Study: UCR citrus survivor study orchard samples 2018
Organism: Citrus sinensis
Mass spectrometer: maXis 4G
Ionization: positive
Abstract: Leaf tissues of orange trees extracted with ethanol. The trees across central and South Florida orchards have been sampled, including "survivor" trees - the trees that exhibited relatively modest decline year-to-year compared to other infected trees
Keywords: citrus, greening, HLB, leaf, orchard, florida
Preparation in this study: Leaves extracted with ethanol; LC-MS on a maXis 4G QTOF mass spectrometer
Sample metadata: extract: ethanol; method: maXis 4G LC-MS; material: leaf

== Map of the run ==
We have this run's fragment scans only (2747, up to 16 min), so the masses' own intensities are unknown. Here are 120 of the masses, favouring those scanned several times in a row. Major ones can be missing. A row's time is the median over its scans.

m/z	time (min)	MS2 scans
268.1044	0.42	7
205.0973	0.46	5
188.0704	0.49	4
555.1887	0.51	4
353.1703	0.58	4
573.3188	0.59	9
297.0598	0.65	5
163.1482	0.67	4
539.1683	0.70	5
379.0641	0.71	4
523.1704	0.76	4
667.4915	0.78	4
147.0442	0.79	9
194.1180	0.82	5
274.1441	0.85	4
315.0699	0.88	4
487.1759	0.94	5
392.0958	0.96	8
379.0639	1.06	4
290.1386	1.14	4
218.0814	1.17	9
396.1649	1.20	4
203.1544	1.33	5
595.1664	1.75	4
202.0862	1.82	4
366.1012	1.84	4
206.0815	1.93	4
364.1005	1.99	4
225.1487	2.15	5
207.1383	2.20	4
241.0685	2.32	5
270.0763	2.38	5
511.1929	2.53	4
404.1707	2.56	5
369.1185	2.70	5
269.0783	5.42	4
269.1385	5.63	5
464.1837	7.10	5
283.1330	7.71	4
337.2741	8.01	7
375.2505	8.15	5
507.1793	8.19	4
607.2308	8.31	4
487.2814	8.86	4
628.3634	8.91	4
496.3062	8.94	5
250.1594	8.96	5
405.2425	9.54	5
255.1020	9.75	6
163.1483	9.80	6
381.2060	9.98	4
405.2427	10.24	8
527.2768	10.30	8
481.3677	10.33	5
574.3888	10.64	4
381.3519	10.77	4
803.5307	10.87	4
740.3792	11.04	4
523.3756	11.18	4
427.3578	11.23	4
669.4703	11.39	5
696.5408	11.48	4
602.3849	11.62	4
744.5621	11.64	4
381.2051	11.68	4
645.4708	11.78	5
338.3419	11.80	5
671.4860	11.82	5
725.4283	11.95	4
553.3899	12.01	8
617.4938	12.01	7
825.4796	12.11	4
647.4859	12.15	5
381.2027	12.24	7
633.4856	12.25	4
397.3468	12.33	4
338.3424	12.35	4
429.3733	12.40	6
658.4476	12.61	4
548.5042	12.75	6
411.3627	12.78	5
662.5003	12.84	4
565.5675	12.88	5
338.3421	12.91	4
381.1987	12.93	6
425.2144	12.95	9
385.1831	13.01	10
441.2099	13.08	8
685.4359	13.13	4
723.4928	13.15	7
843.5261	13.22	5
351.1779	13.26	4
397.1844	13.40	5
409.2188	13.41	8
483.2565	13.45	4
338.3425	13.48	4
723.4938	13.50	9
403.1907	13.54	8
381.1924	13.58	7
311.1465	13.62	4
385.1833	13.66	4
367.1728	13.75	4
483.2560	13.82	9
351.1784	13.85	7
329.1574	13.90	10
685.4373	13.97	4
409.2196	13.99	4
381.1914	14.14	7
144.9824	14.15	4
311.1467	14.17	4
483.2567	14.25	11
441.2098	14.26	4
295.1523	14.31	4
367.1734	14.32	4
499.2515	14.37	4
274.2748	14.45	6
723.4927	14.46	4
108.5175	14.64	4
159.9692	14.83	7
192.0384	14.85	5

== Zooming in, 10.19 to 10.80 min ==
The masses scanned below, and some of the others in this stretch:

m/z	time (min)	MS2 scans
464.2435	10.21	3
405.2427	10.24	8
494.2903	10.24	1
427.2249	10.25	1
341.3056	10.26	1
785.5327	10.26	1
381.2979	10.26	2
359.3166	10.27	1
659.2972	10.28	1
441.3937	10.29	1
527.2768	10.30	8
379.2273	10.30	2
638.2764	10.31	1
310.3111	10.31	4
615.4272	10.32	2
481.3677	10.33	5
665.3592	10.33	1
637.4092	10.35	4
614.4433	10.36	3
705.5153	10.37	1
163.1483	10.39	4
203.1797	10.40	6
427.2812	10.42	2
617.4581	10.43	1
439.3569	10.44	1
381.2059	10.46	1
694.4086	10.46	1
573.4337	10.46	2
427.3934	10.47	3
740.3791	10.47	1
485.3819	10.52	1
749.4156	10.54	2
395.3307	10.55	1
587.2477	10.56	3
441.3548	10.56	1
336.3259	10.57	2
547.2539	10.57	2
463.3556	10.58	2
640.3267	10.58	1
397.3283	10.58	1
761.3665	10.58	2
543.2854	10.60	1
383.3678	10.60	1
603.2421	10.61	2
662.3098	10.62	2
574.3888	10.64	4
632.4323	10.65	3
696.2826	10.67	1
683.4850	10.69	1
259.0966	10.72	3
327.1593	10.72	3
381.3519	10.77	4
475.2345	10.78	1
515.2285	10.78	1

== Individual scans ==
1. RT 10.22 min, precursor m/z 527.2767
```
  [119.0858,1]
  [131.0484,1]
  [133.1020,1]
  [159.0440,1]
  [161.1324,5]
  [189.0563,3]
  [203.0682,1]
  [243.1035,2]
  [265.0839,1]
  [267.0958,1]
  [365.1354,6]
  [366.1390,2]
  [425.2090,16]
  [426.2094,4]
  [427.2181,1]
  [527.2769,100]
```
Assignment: Small ions: 161.1324 C12H17+, 133.1020 C10H13+, 119.0858 C9H11+.

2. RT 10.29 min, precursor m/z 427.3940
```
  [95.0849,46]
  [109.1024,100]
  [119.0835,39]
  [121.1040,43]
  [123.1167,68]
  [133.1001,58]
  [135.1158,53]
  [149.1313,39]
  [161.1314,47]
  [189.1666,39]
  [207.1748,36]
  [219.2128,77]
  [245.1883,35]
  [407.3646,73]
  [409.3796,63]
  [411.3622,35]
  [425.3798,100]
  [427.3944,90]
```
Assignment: Ion formula C30H51O+; adduct and structure open.

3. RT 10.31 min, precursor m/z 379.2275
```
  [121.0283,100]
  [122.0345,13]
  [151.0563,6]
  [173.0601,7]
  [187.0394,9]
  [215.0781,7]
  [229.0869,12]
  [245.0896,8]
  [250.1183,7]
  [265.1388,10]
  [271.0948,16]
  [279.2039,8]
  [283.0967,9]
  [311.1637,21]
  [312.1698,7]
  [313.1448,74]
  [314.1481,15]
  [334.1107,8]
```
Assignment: Precursor loses C5H8 to 311.1637. Ion formula probably C25H31O3+.

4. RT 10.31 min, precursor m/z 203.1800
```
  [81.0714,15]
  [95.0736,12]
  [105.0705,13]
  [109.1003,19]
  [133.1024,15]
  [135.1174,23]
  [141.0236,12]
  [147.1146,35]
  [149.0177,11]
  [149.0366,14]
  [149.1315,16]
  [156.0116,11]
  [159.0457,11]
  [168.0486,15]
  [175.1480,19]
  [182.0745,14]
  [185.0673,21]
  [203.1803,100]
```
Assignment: Precursor loses C2H4 to 175.1480, C5H8 to 135.1174. Peaks explained: 175.1480 C13H19+, 135.1174 C10H15+, 109.1003 C8H13+. Ion formula probably C15H23+.

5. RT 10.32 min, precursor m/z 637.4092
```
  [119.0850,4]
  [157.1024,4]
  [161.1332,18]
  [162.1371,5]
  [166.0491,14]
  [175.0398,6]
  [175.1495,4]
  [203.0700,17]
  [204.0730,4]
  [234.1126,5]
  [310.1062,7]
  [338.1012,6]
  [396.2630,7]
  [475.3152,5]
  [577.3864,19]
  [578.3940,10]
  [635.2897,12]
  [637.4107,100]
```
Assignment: Precursor loses C2H4O2 to 577.3864. Ion formula probably C37H58NaO7+. This scan alone may not settle the call.

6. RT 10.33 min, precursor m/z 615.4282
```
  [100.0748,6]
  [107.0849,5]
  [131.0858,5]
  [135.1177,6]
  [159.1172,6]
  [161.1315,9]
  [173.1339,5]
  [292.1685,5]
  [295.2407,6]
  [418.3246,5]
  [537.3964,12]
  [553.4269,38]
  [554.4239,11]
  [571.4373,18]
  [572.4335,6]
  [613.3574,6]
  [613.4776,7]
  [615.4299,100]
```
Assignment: Precursor loses CO2 to 571.4373. Small ions: 161.1315 C12H17+, 159.1172 C12H15+, 131.0858 C10H11+, 107.0849 C8H11+.

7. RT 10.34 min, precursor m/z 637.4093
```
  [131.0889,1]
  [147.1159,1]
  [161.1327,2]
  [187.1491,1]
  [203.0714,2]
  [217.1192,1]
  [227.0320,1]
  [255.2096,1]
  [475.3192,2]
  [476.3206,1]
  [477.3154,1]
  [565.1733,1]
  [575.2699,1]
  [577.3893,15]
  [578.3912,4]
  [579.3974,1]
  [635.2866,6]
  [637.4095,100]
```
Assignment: Precursor loses C2H4O2 to 577.3893. Ion formula probably C37H58NaO7+.

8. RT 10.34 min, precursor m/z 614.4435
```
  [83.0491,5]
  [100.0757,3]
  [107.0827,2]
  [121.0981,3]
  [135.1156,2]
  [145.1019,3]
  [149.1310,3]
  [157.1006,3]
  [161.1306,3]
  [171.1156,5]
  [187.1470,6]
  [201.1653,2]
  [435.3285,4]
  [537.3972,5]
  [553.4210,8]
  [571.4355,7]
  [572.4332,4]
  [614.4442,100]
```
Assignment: Precursor loses C2H2O to 572.4332, HNCO to 571.4355. Ion formula probably C37H60NO6+. This scan alone may not settle the call.

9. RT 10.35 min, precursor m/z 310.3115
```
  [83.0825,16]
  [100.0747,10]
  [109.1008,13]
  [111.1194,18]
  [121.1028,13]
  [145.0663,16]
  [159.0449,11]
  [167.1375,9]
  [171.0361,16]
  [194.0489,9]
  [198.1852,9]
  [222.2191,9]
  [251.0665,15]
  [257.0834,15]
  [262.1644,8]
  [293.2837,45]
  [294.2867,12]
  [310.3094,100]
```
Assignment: Precursor loses NH3 to 293.2837. Ion formula probably C20H40NO+.

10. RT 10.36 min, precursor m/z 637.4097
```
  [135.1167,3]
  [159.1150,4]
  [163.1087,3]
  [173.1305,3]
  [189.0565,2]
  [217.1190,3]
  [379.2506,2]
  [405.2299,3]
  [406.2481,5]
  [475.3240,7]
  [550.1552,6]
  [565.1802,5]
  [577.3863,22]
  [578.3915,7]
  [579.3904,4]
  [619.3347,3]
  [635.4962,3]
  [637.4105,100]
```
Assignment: Precursor loses C2H4O2 to 577.3863. Ion formula probably C37H58NaO7+. This scan alone may not settle the call.

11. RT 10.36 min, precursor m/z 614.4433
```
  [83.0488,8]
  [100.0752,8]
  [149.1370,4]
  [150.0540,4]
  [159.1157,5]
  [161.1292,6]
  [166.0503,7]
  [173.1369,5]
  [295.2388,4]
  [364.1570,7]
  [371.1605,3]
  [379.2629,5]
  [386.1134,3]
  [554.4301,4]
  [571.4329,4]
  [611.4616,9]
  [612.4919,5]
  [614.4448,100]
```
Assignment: Ion formula probably C37H60NO6+. This scan alone may not settle the call.

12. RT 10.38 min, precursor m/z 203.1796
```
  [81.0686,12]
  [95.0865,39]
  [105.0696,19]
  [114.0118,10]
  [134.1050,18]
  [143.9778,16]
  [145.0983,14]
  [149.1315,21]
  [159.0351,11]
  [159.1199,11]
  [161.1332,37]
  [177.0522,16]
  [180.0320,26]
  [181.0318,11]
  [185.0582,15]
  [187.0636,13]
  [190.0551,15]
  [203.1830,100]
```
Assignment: Precursor loses C3H6 to 161.1332. Small ions: 161.1332 C12H17+, 149.1315 C11H17+, 105.0696 C8H9+.

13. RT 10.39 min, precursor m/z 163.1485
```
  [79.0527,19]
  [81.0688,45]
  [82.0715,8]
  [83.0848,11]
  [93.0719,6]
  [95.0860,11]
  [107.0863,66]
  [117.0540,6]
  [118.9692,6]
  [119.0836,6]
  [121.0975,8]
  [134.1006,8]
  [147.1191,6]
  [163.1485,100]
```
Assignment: Precursor loses C4H8 to 107.0863, C5H8 to 95.0860. Ion formula C12H19+; adduct and structure open. This scan alone may not settle the call.

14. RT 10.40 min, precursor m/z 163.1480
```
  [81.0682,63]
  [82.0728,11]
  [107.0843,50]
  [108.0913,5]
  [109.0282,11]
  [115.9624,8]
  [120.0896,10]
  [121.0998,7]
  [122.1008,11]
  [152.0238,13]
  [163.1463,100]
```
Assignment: Precursor loses C3H6 to 121.0998, C4H8 to 107.0843.

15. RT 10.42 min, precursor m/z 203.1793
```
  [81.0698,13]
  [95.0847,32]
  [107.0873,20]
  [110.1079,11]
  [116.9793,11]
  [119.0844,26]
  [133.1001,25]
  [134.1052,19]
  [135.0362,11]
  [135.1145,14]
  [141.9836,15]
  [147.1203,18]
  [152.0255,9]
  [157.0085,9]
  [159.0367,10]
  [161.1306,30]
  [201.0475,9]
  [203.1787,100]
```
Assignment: Ion formula C15H23+; adduct and structure open.

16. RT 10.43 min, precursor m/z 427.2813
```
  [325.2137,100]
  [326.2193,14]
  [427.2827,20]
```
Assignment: Likely formula C25H40O4 ([M+Na]+, ion C25H40NaO4+).
Chance of each structure for C25H40O4 [M+Na]+:
0.06 CCC(C)C(=O)OC1CC(C)CC2C(C)=CC(C)C(CCC3CCCC(=O)O3)C12
0.04 CCC(C)C(=O)OC12CC3CC(C4(O)CCCC4)(C1)CC(C1(O)CCCC1)(C3)C2
0.90 not listed

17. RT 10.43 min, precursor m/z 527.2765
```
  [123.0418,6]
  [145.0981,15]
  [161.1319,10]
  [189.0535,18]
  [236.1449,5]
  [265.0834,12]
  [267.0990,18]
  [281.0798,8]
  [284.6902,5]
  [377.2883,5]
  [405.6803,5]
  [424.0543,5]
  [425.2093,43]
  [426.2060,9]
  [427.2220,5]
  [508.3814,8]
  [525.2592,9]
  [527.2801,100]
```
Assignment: Small ions: 161.1319 C12H17+.

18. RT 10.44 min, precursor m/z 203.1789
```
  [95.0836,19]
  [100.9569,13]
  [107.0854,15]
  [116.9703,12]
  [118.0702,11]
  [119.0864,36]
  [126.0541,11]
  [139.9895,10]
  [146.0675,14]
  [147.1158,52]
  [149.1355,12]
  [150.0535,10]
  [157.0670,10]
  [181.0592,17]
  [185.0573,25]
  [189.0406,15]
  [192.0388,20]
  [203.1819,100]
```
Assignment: Precursor loses C4H8 to 147.1158. Small ions: 107.0854 C8H11+.

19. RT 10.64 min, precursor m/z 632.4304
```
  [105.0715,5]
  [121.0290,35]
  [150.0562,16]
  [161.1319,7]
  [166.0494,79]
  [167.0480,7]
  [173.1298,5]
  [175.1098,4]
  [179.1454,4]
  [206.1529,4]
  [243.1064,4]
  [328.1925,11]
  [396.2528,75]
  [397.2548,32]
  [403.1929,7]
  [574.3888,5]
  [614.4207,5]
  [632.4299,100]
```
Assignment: Small ions: 161.1319 C12H17+.

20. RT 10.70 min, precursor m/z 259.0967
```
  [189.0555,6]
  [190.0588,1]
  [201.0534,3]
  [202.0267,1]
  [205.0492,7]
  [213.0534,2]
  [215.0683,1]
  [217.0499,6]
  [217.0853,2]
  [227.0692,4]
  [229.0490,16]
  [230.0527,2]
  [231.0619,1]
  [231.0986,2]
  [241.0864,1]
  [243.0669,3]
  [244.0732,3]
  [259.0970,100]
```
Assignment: Ion formula C15H15O4+; adduct and structure open. Likely class: Coumarins and derivatives.

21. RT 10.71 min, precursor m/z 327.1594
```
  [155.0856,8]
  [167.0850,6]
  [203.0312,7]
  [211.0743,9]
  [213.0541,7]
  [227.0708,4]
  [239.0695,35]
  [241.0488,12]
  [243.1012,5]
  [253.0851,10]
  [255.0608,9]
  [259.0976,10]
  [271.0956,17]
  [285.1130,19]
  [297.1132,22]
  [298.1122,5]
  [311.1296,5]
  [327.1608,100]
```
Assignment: Likely formula C20H22O4 ([M+H]+, ion C20H23O4+).
Chance of each structure for C20H22O4 [M+H]+:
0.29 Dentatin, C=CC(C)(C)c1c2c(c(OC)c3ccc(=O)oc13)C=CC(C)(C)O2
0.17 C=CC(C)(C)c1c(OC)c2c(c3ccc(=O)oc13)OC(C)(C)C=C2
0.54 not listed

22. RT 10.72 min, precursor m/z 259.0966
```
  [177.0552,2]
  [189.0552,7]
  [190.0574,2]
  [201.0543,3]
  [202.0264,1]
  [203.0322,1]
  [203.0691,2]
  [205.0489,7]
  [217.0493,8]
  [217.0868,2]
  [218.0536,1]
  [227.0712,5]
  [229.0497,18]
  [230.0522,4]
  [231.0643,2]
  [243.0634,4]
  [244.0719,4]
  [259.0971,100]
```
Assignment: Ion formula C15H15O4+; adduct and structure open. Likely class: Coumarins and derivatives.

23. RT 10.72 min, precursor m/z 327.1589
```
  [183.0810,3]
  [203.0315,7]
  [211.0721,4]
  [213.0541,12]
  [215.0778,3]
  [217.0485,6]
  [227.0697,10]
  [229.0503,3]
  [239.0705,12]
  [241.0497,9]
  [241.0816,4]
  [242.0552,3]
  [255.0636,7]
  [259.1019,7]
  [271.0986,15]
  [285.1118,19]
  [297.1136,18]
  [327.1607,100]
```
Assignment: Peaks explained: 285.1118 C17H17O4+, 255.0636 C15H11O4+, 241.0497 C14H9O4+, 239.0705 C15H11O3+, 227.0697 C14H11O3+, 213.0541 C13H9O3+. Likely formula C20H22O4 ([M+H]+, ion C20H23O4+).
Chance of each structure for C20H22O4 [M+H]+:
0.29 Dentatin, C=CC(C)(C)c1c2c(c(OC)c3ccc(=O)oc13)C=CC(C)(C)O2
0.17 C=CC(C)(C)c1c(OC)c2c(c3ccc(=O)oc13)OC(C)(C)C=C2
0.54 not listed

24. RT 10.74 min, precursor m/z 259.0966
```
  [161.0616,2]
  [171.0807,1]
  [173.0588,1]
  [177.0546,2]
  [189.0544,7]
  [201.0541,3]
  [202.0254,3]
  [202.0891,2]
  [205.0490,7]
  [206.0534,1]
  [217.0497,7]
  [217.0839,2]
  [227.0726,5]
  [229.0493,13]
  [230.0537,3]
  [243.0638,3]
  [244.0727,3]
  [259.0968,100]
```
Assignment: Fragments: 243.0638 C14H11O4+, 229.0493 C13H9O4+, 217.0497 C12H9O4+, 205.0490 C11H9O4+, 201.0541 C12H9O3+, 189.0544 C11H9O3+. Ion formula C15H15O4+; adduct and structure open. Likely class: Coumarins and derivatives.

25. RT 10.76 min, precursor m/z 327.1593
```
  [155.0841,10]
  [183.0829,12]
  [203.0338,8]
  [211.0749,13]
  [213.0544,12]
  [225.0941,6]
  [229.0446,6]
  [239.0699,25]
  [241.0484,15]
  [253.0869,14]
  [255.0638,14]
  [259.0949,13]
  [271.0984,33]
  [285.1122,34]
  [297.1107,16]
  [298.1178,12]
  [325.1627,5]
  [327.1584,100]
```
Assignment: Likely formula C20H22O4 ([M+H]+, ion C20H23O4+).
Chance of each structure for C20H22O4 [M+H]+:
0.29 Dentatin, C=CC(C)(C)c1c2c(c(OC)c3ccc(=O)oc13)C=CC(C)(C)O2
0.17 C=CC(C)(C)c1c(OC)c2c(c3ccc(=O)oc13)OC(C)(C)C=C2
0.54 not listed

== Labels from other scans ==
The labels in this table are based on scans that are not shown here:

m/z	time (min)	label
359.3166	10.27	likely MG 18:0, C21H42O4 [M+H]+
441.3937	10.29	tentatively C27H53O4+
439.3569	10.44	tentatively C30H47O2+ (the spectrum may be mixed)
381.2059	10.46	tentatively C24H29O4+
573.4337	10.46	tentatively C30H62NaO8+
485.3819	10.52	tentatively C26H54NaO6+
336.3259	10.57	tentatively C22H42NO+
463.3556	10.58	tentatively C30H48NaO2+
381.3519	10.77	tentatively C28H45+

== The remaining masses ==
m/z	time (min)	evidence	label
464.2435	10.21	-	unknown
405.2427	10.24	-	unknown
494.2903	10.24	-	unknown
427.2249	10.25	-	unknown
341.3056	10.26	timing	probably [M+H-H2O]+ of the molecule that gives 359.3166 (likely MG 18:0)
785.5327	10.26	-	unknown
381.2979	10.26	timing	probably [M+Na]+ of the molecule that gives 359.3166 (likely MG 18:0)
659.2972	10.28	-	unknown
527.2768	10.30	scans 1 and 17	unknown
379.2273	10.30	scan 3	tentatively C25H31O3+
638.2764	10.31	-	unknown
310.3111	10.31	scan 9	tentatively C20H40NO+
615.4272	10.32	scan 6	unknown
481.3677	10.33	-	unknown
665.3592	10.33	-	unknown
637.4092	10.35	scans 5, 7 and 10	tentatively C37H58NaO7+
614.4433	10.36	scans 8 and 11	tentatively C37H60NO6+
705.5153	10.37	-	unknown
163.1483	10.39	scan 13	probably C12H19+
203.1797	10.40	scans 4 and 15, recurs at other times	tentatively C15H23+ (perhaps background, or a peak's tail)
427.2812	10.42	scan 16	probably C25H40O4 [M+Na]+
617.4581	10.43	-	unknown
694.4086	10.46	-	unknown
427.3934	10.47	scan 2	probably C30H51O+
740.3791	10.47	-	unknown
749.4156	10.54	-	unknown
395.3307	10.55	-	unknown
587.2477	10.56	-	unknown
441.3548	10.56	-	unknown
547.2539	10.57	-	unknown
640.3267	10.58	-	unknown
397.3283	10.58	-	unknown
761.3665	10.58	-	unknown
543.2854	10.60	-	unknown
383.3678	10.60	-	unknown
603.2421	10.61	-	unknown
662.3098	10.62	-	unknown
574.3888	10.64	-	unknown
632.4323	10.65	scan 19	unknown
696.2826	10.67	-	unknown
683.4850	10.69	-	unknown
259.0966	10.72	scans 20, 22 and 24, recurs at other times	C15H15O4+ (perhaps background, or a peak's tail)
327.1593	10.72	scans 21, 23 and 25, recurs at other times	probably C20H22O4 [M+H]+ (perhaps background, or a peak's tail)
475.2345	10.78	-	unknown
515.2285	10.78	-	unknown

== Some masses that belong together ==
- At 10.27 min, 3 masses probably come from one molecule, likely MG 18:0 (C21H42O4): 359.3166 [M+H]+, 381.2979 [M+Na]+ and 341.3056 [M+H-H2O]+.